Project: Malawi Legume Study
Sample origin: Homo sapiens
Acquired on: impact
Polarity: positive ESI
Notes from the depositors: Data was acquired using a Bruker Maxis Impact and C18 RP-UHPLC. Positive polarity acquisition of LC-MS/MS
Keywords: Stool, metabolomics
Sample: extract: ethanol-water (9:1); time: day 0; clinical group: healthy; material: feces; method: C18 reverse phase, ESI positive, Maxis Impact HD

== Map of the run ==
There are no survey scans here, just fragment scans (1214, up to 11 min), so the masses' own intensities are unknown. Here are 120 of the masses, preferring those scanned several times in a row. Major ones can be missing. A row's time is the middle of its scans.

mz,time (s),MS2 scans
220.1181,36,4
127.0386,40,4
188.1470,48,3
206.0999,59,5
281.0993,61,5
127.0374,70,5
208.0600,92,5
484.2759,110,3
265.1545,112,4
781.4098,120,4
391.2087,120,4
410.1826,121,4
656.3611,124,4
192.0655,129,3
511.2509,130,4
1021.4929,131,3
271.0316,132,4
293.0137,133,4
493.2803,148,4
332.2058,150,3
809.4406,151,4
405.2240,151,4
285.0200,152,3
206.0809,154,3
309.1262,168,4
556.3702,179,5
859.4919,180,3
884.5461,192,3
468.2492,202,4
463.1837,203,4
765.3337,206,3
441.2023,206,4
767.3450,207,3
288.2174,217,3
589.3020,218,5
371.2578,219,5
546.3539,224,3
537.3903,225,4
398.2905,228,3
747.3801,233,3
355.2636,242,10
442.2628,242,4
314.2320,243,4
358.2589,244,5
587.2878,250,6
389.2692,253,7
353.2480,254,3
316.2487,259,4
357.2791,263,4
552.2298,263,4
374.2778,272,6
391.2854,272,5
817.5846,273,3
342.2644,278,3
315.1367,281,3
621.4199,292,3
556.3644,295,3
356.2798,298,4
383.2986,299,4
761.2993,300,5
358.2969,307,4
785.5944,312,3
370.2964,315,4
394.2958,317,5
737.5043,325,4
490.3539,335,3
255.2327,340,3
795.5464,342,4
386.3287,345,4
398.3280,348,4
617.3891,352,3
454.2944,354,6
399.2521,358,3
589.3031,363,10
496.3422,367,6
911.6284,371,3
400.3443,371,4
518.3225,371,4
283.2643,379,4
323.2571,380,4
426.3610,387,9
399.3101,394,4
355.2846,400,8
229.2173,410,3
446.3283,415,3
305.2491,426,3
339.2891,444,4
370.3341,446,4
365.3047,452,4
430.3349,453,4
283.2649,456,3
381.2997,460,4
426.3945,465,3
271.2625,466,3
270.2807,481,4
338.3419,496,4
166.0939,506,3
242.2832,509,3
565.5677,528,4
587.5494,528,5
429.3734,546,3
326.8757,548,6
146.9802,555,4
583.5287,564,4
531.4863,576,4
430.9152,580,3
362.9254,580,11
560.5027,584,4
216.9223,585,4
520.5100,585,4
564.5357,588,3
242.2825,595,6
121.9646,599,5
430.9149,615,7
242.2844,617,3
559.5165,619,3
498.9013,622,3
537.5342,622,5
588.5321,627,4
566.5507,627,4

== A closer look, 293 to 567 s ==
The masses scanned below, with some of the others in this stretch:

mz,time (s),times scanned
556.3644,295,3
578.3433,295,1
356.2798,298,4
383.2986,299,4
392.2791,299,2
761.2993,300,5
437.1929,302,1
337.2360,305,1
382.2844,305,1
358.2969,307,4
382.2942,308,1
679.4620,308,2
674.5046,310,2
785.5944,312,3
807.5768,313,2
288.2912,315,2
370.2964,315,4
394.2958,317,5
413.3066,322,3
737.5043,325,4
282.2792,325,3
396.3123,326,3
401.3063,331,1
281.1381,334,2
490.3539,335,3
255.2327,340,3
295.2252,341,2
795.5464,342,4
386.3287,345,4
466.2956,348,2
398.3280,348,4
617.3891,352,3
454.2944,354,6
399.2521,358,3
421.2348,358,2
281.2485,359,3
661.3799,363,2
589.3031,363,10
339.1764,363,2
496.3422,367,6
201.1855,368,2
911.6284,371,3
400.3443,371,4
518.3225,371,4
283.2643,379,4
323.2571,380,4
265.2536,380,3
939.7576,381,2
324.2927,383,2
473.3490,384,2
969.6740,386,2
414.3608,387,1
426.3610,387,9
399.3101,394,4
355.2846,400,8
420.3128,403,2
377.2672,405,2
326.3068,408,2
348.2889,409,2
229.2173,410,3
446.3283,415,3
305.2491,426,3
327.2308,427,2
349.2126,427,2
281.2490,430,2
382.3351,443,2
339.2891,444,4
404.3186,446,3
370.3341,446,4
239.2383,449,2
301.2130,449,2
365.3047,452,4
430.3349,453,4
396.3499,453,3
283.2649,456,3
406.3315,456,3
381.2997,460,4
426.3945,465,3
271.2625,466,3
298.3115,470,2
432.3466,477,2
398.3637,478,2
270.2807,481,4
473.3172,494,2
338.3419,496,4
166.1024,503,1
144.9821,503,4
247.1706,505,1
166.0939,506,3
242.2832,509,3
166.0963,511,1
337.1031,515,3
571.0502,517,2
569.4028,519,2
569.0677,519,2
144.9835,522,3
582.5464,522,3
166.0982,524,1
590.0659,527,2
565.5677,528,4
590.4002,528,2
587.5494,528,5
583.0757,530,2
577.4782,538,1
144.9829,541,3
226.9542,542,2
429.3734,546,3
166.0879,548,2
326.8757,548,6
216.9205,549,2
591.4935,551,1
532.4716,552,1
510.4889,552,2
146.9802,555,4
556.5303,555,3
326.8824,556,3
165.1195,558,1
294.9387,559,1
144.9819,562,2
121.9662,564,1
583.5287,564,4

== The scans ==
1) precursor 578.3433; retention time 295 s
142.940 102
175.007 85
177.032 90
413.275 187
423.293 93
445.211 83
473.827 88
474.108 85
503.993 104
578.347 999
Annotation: Composition C33H49NNaO6+; not identified further. Another ion of the same compound would help confirm this.

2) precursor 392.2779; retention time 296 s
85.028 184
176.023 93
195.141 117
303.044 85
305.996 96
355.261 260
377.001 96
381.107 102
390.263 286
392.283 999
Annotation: Tentative composition C23H38NO4+. A better scan would help confirm this.

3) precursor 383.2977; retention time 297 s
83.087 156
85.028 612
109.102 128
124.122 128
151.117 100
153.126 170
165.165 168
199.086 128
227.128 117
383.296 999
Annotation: Fragments with one fitting formula: 165.165 C12H21+, 109.102 C8H13+. No formula scored well. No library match.

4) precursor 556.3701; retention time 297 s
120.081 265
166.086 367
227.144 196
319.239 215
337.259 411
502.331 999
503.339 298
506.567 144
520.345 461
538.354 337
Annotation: Fragments with one fitting formula: 120.081 C8H10N+. Commonly read as 120.081 (phenylalanine immonium), though other structures fit. No formula scored well. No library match.

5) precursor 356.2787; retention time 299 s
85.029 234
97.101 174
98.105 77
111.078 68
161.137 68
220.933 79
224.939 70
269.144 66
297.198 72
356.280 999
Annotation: Tentative composition C20H38NO4+. A better scan would help confirm this.

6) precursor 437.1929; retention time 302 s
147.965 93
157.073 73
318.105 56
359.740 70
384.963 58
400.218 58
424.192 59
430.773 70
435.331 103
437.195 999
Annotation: Tentative composition C24H30NaO6+. Another ion of the same compound would help confirm this.

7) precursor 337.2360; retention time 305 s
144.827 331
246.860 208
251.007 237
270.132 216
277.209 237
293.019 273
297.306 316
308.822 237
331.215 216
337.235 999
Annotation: Tentative composition C20H33O4+. A better scan would help confirm this.

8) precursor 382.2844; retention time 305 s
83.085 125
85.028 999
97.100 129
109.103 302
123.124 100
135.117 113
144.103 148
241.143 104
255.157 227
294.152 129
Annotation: Fragments with one fitting formula: 135.117 C10H15+, 85.028 C4H5O2+, 83.085 C6H11+. No formula scored well. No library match.

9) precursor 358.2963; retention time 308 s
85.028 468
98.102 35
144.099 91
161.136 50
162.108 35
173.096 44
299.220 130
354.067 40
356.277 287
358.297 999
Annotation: Tentative composition C20H40NO4+. Confidence 0.57.
Fragment ions: 85.028 = C4H5O2+; 173.096 = C12H13O+; 299.220 = C17H31O4+ (loss of C3H9N); 358.297 = precursor

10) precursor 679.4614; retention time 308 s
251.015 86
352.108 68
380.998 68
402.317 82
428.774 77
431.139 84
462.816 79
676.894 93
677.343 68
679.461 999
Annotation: Tentative composition C33H68NaO12+. Another ion of the same compound would help confirm this.

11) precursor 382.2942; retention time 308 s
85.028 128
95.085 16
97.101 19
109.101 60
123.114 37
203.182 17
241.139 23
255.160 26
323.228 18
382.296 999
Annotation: Tentative composition C22H40NO4+. Confidence 0.82.
Fragment ions: 85.028 = C4H5O2+; 95.085 = C7H11+; 97.101 = C7H13+; 109.101 = C8H13+; 255.160 = C14H23O4+; 382.296 = precursor

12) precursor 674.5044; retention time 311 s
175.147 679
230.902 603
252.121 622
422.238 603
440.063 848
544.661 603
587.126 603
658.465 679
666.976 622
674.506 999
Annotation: Tentative composition C33H72NO12+. A better scan would help confirm this. Some main peaks are unassigned, so the spectrum may be mixed.

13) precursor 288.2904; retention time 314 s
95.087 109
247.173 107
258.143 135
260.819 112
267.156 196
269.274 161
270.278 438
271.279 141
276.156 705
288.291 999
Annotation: Tentative composition C17H38NO2+. Some main peaks are unassigned, so the spectrum may be mixed.

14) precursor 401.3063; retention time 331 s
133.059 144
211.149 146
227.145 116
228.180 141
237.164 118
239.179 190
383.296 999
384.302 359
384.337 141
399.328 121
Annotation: Composition C26H41O3+; not identified further. Confidence 0.97.
Fragment ions: 211.149 = C16H19+; 239.179 = C18H23+; 383.296 = C26H39O2+ (loss of H2O)

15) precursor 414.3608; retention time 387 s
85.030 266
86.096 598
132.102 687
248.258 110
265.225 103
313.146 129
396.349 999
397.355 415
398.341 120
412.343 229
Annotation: Composition C24H48NO4+; not identified further. Confidence 0.94.
Fragment ions: 85.030 = C4H5O2+; 86.096 = C5H12N+; 132.102 = C6H14NO2+; 396.349 = C24H46NO3+ (loss of H2O)

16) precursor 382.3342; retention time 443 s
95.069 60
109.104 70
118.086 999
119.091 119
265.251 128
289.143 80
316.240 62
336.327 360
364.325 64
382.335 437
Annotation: Ion C23H44NO3+, likely [M+H]+ of C23H43NO3; structure open. Confidence 0.95.
Fragment ions: 118.086 = C5H12NO2+; 265.251 = C18H33O+; 336.327 = C22H42NO+ (loss of CH2O2); 382.335 = precursor

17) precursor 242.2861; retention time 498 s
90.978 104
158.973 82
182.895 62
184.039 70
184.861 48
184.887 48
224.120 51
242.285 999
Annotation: Composition C16H36N+; not identified further. A better scan would help confirm this.

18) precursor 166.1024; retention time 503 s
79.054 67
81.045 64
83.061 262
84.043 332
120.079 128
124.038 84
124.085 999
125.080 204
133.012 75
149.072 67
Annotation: No formula scored well. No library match.

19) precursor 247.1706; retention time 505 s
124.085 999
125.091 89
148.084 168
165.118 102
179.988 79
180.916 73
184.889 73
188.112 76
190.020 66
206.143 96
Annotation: Tentative composition C16H23O2+. A better scan would help confirm this. Some main peaks are unassigned, so the spectrum may be mixed.

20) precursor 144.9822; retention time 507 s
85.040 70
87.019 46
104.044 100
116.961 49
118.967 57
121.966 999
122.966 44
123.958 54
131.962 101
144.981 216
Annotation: Tentative composition C2H7ClO3P+. A better scan would help confirm this. Some main peaks are unassigned, so the spectrum may be mixed.

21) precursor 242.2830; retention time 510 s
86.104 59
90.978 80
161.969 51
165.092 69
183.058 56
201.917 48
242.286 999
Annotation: Tentative composition C16H36N+. A better scan would help confirm this.

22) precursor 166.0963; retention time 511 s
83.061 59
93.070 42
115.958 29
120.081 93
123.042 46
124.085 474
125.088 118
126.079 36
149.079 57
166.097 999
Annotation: Tentative composition C8H12N3O+. A better scan would help confirm this.

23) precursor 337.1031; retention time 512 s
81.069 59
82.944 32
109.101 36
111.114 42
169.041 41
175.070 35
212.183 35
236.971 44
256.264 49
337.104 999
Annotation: Tentative composition C18H18NaO5+. A better scan would help confirm this.

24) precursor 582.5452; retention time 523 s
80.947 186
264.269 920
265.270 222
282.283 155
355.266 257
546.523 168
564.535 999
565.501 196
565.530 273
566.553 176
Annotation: Probably Cer 36:1;O3, C36H71NO4, as [M+H]+. Confidence 0.74.
Fragment ions: 264.269 = C18H34N+; 546.523 = C36H68NO2+ (loss of 2 H2O); 564.535 = C36H70NO3+ (loss of H2O)

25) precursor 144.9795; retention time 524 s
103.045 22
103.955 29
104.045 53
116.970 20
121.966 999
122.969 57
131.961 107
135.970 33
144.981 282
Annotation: Reads as inorganic or metal-containing ion. Confidence 0.80.

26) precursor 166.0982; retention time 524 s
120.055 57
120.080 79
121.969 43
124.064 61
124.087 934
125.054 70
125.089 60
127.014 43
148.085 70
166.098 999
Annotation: Ion C8H12N3O+, likely [M+H]+ of C8H11N3O; structure open. Confidence 0.74.
Possible structures for C8H11N3O [M+H]+ (probability): CC(=O)Nc1ccc(C)c(N)n1 (in silico), p=0.05; CC(=O)Nc1cc(C)cc(N)n1 (in silico), p=0.04; CC(=O)Nc1nc(N)ccc1C (in silico), p=0.03; none of these, p=0.88
Fragment ions: 120.055 = C6H6N3+ (loss of C2H6O); 124.087 = C6H10N3+ (loss of C2H2O); 166.098 = precursor

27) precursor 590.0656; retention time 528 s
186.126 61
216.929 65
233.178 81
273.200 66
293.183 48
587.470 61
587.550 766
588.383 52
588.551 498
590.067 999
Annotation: Reads as inorganic or metal-containing ion. Confidence 0.80.

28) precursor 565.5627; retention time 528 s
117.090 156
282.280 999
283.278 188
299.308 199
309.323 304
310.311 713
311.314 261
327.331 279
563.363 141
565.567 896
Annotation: Tentative composition C36H73N2O2+. A better scan would help confirm this. Confidence 0.77.
Possible structures for C36H72N2O2 [M+H]+ (probability): N-[2-(hexadecanoylamino)ethyl]octadecanamide, CCCCCCCCCCCCCCCCCC(=O)NCCNC(=O)CCCCCCCCCCCCCCC, p=0.16; N-[4-(hexadecanoylamino)butyl]hexadecanamide, CCCCCCCCCCCCCCCC(=O)NCCCCNC(=O)CCCCCCCCCCCCCCC, p=0.14; none of these, p=0.70
Fragment ions: 117.090 = C6H13O2+; 282.280 = C18H36NO+; 299.308 = C18H39N2O+; 310.311 = C20H40NO+; 565.567 = precursor

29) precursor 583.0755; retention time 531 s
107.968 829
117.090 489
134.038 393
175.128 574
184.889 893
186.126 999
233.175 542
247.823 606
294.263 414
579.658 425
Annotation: Reads as inorganic or metal-containing ion. A better scan would help confirm this. Confidence 0.76.

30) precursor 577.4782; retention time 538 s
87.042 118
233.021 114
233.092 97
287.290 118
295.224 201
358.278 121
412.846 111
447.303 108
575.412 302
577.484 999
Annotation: Tentative composition C34H66NaO5+. A better scan would help confirm this.

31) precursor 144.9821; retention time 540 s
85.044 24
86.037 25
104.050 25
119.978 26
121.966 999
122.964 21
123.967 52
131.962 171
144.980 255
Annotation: Reads as inorganic or metal-containing ion. Confidence 0.80.

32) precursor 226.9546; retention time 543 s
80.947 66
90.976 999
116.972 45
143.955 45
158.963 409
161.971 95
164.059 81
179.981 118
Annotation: Reads as salt cluster ion. Confidence 0.80.

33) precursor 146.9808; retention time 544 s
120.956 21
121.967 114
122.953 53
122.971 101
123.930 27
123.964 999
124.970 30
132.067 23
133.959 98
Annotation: Reads as inorganic or metal-containing ion. Confidence 0.80.

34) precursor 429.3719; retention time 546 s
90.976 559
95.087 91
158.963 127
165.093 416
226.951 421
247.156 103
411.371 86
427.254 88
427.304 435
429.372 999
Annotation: Fragments with one fitting formula: 95.087 C7H11+. No formula scored well. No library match.

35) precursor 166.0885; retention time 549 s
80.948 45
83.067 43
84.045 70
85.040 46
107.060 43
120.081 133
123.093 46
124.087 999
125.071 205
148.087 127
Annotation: Fragments with one fitting formula: 120.081 C8H10N+, 84.045 C4H6NO+. No formula scored well. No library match.

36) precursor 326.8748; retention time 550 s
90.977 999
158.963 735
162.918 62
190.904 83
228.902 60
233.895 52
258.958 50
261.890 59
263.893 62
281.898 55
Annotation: Reads as inorganic or metal-containing ion. Confidence 0.80.

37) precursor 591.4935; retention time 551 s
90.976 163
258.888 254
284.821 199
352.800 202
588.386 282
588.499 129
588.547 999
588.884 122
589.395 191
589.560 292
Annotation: Tentative composition C35H68NaO5+. Another ion of the same compound would help confirm this. Some main peaks are unassigned, so the spectrum may be mixed.

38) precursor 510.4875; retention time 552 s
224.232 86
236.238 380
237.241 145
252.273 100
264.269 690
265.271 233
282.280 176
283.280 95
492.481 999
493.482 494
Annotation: Lipid: Cer 32:1;O2 (C32H63NO3, [M+H]+).
Fragment ions: 236.238 = C16H30N+; 264.269 = C18H34N+; 282.280 = C18H36NO+; 492.481 = C32H62NO2+ (loss of H2O)

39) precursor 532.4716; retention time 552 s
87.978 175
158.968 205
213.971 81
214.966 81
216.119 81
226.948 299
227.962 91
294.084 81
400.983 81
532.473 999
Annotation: Appears at about the same time as scan 38, and together they fit one molecule, C32H63NO3, as [M+H]+ there and [M+Na]+ here. The ion is then C32H63NNaO3+.

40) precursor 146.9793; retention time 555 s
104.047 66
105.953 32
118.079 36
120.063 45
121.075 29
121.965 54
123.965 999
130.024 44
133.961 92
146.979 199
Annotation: Reads as inorganic or metal-containing ion. Confidence 0.80.

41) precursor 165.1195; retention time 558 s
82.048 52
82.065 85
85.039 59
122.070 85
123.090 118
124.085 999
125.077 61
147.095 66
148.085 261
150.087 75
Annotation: No formula scored well. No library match.

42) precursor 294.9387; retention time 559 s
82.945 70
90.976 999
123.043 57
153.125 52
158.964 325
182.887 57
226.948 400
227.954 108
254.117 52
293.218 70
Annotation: Reads as salt cluster ion. Confidence 0.80.

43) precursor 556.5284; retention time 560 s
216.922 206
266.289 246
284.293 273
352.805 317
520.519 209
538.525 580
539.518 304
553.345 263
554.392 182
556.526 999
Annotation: Composition C34H70NO4+; not identified further. A better scan would help confirm this. Some main peaks are unassigned, so the spectrum may be mixed.

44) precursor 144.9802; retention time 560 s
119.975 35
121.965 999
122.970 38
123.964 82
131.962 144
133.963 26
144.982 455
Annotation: Reads as inorganic or metal-containing ion. Confidence 0.80.

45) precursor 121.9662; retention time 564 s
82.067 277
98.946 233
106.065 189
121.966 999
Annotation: Reads as inorganic or metal-containing ion. A better scan would help confirm this. Confidence 0.77.

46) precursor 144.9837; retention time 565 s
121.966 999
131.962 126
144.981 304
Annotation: Reads as inorganic or metal-containing ion. Confidence 0.80.

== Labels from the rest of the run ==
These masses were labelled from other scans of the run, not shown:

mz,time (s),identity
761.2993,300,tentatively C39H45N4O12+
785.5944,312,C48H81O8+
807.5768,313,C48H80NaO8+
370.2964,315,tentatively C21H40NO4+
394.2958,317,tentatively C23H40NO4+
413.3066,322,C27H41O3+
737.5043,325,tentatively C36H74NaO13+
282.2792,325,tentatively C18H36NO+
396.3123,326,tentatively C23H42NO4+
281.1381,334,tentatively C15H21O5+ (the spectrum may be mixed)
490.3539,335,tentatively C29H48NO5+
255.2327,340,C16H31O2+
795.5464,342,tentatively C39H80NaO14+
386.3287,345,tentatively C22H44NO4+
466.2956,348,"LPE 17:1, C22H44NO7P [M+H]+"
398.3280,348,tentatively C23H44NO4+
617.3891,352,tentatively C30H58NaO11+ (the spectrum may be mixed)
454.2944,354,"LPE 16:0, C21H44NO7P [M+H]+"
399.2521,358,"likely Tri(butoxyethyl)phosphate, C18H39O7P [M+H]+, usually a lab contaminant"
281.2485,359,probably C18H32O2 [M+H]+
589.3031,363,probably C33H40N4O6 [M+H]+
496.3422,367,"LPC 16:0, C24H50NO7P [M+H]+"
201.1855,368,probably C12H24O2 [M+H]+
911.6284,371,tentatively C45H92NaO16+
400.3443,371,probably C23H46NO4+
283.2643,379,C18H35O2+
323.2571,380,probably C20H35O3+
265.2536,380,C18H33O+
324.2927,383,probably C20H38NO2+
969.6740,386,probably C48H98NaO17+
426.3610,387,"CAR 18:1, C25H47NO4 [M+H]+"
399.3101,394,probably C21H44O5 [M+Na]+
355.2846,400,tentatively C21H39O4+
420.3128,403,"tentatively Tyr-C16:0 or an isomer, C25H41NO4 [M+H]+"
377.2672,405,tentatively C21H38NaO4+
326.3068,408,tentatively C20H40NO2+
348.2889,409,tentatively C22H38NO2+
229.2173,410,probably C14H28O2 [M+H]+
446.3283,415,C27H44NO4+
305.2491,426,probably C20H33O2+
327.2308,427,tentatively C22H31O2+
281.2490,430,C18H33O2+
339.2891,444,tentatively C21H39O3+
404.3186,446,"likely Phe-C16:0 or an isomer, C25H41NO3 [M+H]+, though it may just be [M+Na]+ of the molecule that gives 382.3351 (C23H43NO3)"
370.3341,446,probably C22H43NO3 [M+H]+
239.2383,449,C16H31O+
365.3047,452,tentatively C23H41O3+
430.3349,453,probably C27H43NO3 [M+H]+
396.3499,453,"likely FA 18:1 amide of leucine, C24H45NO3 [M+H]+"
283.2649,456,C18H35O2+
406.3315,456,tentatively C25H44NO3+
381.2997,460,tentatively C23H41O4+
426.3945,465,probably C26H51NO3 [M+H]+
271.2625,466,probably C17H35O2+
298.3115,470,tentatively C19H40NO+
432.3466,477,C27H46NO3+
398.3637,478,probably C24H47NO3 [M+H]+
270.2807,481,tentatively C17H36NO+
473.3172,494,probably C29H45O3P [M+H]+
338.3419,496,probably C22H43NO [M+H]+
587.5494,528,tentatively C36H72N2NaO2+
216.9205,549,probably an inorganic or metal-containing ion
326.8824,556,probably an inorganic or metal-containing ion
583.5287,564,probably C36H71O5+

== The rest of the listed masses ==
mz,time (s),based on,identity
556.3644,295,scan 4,unlabelled
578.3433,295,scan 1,probably C33H49NNaO6+
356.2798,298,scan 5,tentatively C20H38NO4+
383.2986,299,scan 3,unlabelled
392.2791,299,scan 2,tentatively C23H38NO4+
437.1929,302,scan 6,tentatively C24H30NaO6+
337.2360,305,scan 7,tentatively C20H33O4+
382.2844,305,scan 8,unlabelled
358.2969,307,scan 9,tentatively C20H40NO4+
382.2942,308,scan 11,tentatively C22H40NO4+
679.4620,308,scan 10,tentatively C33H68NaO12+
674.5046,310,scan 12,tentatively C33H72NO12+ (the spectrum may be mixed)
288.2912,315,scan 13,tentatively C17H38NO2+ (the spectrum may be mixed)
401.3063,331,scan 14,C26H41O3+
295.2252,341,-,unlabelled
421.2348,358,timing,"probably [M+Na]+ of the molecule that gives 399.2521 (likely Tri(butoxyethyl)phosphate), usually a lab contaminant"
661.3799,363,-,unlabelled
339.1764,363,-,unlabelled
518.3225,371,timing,probably [M+Na]+ of the molecule that gives 496.3422 (LPC 16:0)
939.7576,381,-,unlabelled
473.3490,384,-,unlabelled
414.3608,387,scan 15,C24H48NO4+
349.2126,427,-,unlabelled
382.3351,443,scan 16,probably C23H43NO3 [M+H]+
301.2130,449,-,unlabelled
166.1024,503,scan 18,unlabelled
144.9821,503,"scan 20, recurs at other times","tentatively C2H7ClO3P+ (the spectrum may be mixed) (perhaps background, or a peak's tail)"
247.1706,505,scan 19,tentatively C16H23O2+ (the spectrum may be mixed)
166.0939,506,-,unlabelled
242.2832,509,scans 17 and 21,probably C16H36N+
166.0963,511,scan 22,tentatively C8H12N3O+
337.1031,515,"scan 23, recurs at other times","tentatively C18H18NaO5+ (perhaps background, or a peak's tail)"
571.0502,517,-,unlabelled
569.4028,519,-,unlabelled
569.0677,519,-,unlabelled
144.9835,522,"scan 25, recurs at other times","probably an inorganic or metal-containing ion (perhaps background, or a peak's tail)"
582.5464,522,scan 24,"likely Cer 36:1;O3, C36H71NO4 [M+H]+"
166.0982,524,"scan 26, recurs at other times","probably C8H11N3O [M+H]+ (perhaps background, or a peak's tail)"
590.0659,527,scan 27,probably an inorganic or metal-containing ion
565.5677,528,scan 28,tentatively C36H73N2O2+
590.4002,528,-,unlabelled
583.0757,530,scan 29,probably an inorganic or metal-containing ion
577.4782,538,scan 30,tentatively C34H66NaO5+
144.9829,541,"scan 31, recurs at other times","probably an inorganic or metal-containing ion (perhaps background, or a peak's tail)"
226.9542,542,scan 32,probably a salt cluster ion
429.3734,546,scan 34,unlabelled
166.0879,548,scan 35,unlabelled
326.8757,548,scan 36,probably an inorganic or metal-containing ion
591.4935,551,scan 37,tentatively C35H68NaO5+ (the spectrum may be mixed)
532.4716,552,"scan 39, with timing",probably [M+Na]+ of the molecule that gives 510.4889 (Cer 32:1;O2)
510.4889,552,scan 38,"Cer 32:1;O2, C32H63NO3 [M+H]+"
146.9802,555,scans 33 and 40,probably an inorganic or metal-containing ion
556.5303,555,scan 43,probably C34H70NO4+ (the spectrum may be mixed)
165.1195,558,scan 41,unlabelled
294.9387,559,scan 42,probably a salt cluster ion
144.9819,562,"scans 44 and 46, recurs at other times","probably an inorganic or metal-containing ion (perhaps background, or a peak's tail)"
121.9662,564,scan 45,probably an inorganic or metal-containing ion

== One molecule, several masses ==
- At 358 s, 2 masses probably come from one molecule, likely Tri(butoxyethyl)phosphate (C18H39O7P), usually a lab contaminant: 399.2521 [M+H]+ and 421.2348 [M+Na]+.
- At 367 s, 2 masses probably come from one molecule, LPC 16:0 (C24H50NO7P): 496.3422 [M+H]+ and 518.3225 [M+Na]+.
- At 552 s, 2 masses probably come from one molecule, Cer 32:1;O2 (C32H63NO3): 510.4889 [M+H]+ and 532.4716 [M+Na]+.